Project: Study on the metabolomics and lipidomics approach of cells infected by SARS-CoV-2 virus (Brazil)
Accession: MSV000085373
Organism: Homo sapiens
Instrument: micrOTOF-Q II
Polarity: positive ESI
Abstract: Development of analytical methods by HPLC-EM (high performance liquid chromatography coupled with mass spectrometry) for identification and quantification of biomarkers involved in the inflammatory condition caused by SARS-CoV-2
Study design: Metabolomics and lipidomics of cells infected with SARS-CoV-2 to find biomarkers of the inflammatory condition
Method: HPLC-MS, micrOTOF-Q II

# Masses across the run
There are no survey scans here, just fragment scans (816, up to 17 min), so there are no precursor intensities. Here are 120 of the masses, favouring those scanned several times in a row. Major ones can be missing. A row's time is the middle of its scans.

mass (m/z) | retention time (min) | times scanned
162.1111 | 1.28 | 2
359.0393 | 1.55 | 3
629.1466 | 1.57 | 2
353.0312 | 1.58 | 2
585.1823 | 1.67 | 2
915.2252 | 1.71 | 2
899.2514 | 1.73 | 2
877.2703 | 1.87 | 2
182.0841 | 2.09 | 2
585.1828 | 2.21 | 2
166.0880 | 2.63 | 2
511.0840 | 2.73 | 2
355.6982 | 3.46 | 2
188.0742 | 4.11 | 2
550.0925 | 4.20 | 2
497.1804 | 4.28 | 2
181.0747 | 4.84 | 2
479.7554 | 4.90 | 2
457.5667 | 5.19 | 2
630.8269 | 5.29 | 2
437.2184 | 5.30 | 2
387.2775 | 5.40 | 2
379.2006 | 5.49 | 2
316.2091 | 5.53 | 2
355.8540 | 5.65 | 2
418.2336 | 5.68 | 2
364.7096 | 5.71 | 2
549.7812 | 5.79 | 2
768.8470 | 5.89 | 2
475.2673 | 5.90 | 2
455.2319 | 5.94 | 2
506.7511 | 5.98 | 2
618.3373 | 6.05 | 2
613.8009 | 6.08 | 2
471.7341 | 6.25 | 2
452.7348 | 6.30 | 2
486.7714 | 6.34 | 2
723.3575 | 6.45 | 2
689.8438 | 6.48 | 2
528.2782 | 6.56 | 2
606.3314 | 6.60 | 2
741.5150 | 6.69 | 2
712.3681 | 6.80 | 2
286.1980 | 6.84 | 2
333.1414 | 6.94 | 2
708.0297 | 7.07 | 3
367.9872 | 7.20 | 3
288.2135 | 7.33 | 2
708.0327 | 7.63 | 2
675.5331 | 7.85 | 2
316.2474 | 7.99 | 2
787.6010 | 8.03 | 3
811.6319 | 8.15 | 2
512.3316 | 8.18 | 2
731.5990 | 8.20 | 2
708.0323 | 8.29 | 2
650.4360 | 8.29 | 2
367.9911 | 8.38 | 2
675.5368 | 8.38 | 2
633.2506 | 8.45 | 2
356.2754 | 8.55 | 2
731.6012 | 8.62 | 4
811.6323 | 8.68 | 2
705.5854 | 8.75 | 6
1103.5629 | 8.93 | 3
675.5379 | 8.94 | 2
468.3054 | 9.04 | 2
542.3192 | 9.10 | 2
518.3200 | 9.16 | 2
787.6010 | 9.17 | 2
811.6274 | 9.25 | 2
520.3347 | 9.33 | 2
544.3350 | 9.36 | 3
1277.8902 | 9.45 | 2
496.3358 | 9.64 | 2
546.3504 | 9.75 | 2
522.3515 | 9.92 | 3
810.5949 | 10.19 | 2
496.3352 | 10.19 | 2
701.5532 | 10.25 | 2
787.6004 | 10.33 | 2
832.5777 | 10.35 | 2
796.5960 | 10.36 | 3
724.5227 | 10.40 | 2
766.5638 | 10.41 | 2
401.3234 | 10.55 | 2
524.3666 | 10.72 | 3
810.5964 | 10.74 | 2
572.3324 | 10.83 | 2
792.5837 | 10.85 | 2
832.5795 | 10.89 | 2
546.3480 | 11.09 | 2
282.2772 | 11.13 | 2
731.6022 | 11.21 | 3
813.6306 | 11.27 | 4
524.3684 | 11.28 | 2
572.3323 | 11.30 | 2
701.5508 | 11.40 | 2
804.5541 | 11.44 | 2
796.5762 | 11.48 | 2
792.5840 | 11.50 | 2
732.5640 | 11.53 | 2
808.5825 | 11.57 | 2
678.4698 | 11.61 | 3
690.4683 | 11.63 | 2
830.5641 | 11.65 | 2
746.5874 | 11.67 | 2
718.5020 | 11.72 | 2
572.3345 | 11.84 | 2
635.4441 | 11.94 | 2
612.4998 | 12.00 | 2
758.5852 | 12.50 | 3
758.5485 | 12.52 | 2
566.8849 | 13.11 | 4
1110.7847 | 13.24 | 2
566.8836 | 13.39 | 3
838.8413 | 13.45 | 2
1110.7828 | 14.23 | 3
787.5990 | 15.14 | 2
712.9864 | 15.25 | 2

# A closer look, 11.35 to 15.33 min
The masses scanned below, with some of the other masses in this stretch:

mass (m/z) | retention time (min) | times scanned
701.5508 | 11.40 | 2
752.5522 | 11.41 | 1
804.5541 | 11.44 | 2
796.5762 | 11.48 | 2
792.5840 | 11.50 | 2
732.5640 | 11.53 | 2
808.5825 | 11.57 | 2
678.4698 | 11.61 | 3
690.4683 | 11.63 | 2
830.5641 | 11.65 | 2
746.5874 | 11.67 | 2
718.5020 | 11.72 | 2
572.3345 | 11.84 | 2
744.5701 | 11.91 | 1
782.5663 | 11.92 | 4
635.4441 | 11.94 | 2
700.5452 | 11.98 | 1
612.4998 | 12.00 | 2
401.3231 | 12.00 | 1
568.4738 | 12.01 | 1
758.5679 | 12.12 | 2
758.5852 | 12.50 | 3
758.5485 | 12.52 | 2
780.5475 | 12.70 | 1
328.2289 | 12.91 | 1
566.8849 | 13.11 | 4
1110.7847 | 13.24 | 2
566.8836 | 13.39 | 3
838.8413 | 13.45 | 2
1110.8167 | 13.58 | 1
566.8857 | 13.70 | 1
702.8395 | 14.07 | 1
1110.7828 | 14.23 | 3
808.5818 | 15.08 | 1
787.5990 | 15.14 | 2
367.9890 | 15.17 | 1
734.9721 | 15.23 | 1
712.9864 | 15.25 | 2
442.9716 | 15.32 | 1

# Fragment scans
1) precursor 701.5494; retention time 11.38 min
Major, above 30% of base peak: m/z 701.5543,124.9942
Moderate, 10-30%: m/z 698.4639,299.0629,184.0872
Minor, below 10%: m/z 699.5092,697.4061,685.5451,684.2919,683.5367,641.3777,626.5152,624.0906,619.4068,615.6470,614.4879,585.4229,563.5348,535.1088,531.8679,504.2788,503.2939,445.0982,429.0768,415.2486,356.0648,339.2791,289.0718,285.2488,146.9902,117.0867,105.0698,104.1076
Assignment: Ion formula probably C39H78N2O6P+. This scan alone may not settle the call.

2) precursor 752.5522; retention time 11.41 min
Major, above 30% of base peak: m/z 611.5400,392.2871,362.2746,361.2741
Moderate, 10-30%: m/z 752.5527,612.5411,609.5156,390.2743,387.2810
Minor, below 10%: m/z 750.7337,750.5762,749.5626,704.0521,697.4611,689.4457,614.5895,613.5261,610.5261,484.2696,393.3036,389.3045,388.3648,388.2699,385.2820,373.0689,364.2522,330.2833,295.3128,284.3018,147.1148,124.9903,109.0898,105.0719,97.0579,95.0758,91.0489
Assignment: Likely the lipid PE O-38:5 (C43H78NO7P, [M+H]+). (p = 0.82).
Assigned peaks: 752.5527 = precursor; 613.5261 = C37H74O4P+ (C6H5NO3 lost); 611.5400 = C41H71O3+ (C2H8NO4P lost); 610.5261 = C37H73NO3P+ (C6H6O4 lost); 392.2871 = C24H40O4+•; 389.3045 = C25H41O3+; 385.2820 = C22H42O3P+

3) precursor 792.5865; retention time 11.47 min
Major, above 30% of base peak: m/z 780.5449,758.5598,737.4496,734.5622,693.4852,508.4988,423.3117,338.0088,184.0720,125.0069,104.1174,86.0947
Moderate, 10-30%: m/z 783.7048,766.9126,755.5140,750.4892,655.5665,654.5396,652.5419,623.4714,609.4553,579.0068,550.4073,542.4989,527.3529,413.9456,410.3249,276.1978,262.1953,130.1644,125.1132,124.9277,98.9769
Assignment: ether phosphatidylcholine; PC O-38:6; C46H82NO7P; [M+H]+. Only the total of carbons and double bonds is known.
Assigned peaks: 758.5598 = C46H79O6P+•; 734.5622 = C44H79O6P+•; 693.4852 = C40H70O7P+ (C6H13N lost); 655.5665 = C43H75O4+ (C3H8NO3P lost); 652.5419 = C39H75NO4P+ (C7H8O3 lost); 410.3249 = C24H44NO4+; 184.0720 = C5H15NO4P+

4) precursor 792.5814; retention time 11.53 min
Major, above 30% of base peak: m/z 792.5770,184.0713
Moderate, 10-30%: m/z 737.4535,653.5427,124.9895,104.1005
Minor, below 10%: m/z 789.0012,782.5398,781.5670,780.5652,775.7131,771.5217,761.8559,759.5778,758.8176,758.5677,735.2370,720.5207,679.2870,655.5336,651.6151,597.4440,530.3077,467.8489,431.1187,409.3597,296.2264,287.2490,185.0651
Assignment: Lipid: PC O-38:6 (C46H82NO7P, [M+H]+). Only the total of carbons and double bonds is known.
Assigned peaks: 792.5770 = precursor; 184.0713 = C5H15NO4P+

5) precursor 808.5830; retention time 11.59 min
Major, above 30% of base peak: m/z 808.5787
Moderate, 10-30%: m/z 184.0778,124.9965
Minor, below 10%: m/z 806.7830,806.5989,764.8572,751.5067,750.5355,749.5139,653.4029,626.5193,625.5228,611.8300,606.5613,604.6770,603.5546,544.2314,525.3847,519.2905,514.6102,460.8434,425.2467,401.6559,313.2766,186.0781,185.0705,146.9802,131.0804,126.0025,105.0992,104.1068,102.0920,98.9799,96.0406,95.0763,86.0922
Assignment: Ion formula probably C46H83NO8P+.

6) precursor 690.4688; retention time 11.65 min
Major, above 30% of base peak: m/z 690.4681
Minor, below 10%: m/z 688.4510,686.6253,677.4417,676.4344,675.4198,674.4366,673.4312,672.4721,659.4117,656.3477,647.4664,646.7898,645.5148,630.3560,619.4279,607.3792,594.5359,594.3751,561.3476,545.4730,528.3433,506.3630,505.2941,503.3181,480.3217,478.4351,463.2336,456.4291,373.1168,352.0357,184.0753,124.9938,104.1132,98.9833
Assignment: Ion formula probably C36H69NO9P+. This scan alone may not settle the call.

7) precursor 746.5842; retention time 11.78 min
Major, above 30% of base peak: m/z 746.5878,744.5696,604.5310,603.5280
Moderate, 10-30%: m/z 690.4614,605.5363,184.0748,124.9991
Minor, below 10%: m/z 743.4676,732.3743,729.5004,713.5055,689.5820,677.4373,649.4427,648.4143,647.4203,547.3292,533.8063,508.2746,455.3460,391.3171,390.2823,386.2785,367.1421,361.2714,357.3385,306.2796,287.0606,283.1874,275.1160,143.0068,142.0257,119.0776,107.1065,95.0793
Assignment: Candidate ion formulas, none certain: C45H80NO7+, score 0.16.

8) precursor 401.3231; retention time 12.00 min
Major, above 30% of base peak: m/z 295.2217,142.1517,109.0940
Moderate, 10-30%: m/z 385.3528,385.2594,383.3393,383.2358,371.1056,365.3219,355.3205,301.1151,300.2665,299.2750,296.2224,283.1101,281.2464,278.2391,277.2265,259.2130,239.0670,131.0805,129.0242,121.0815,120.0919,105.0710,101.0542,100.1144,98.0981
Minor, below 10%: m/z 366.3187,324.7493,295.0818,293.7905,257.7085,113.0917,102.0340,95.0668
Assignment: Precursor loses CH2O2 to 355.3205. By mass alone: 131.0805 C5H11N2O2+.

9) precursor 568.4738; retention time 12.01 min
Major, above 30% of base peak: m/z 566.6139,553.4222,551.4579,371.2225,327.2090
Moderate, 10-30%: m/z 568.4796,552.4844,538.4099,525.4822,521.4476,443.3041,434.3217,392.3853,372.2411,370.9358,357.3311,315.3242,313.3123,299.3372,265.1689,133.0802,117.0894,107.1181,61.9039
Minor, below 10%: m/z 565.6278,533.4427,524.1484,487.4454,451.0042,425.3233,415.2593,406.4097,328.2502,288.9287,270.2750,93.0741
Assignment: Ion formula probably C30H66NO8+. This spectrum alone may not be enough to confirm it. Some main peaks are unassigned, so the spectrum may be mixed.

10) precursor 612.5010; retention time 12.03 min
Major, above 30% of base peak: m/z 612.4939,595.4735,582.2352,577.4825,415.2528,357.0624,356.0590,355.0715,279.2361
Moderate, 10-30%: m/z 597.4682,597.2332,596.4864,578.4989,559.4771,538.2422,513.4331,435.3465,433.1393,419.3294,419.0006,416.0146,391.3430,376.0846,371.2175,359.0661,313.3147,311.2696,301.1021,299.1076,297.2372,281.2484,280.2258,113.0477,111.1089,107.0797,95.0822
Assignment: Precursor loses NH3 to 595.4735. By mass alone: 107.0797 C3H11N2O2+.

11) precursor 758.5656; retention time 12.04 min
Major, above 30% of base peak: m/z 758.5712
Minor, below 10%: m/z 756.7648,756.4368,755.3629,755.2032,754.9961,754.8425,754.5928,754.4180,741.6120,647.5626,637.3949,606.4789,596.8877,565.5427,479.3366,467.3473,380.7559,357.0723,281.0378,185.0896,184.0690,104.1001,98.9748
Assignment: The ion is C42H81NO8P+.

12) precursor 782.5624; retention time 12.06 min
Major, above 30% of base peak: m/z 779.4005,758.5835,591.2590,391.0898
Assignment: Ion formula probably C44H81NO8P+.

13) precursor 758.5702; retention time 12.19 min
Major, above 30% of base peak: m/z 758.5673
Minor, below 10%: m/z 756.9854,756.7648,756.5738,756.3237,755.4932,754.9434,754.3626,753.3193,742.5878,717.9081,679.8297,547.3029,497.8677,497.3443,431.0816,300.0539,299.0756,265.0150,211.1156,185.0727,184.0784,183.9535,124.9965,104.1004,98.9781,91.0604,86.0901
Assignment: Ion formula probably C42H81NO8P+. This scan alone may not settle the call.

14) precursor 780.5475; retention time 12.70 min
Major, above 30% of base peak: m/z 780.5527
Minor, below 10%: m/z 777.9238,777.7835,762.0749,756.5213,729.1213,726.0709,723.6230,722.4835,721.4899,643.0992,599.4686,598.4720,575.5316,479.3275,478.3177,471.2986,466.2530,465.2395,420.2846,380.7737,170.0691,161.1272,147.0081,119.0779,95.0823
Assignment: Ion formula probably C44H79NO8P+. (p = 0.65).
Assigned peaks: 780.5527 = precursor; 722.4835 = C41H71O8P+•; 479.3275 = C28H48O4P+; 471.2986 = C28H41NO5+•; 466.2530 = C21H41NO8P+; 465.2395 = C25H38O6P+

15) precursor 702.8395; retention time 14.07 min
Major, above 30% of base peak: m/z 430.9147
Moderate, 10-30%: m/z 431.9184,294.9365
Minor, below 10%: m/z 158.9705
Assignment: Likely salt cluster ion: C7H9N2O21Na9K+. (p = 0.64)

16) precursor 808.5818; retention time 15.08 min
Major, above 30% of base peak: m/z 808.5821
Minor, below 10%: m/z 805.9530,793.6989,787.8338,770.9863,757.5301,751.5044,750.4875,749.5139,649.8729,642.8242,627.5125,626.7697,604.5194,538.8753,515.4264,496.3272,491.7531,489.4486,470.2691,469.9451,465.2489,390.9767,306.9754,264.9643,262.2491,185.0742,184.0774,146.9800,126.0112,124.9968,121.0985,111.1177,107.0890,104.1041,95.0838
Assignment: Ion formula probably C46H83NO8P+.

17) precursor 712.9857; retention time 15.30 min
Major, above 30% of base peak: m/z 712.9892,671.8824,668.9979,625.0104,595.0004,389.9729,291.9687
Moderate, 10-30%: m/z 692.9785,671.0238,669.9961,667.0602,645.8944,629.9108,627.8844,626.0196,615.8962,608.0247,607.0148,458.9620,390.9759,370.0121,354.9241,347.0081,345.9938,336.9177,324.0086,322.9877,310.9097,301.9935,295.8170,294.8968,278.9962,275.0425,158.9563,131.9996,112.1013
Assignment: Precursor loses HF to 692.9785, CO2 to 668.9979.

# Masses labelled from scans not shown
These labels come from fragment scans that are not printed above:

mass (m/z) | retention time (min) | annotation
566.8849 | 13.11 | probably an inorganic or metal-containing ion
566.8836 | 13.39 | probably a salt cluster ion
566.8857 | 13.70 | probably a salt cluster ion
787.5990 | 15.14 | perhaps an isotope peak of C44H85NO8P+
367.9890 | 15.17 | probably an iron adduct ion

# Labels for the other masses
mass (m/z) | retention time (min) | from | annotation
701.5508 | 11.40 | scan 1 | tentatively C39H78N2O6P+
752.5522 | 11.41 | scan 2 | likely PE O-38:5, C43H78NO7P [M+H]+
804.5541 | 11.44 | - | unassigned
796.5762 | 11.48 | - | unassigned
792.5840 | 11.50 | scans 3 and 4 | PC O-38:6, C46H82NO7P [M+H]+
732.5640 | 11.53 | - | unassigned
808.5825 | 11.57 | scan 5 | tentatively C46H83NO8P+
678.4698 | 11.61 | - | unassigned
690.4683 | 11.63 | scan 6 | tentatively C36H69NO9P+
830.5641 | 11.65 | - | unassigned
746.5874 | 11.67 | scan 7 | unassigned
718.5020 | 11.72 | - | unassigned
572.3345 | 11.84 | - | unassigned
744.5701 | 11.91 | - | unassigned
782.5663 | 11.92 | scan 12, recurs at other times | tentatively C44H81NO8P+ (perhaps background, or a peak's tail)
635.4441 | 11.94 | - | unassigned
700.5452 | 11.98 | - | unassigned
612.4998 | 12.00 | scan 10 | unassigned
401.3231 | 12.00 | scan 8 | unassigned
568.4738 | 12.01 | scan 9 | tentatively C30H66NO8+ (the spectrum may be mixed)
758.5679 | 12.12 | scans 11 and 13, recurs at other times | probably C42H81NO8P+ (perhaps background, or a peak's tail)
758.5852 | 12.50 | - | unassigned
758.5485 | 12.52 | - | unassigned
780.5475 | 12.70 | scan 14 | tentatively C44H79NO8P+
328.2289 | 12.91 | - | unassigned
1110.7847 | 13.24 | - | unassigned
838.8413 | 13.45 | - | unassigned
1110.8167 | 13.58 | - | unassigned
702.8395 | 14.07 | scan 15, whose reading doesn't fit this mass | unassigned
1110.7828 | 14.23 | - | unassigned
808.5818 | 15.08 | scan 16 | tentatively C46H83NO8P+
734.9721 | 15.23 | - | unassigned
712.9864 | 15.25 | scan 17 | unassigned
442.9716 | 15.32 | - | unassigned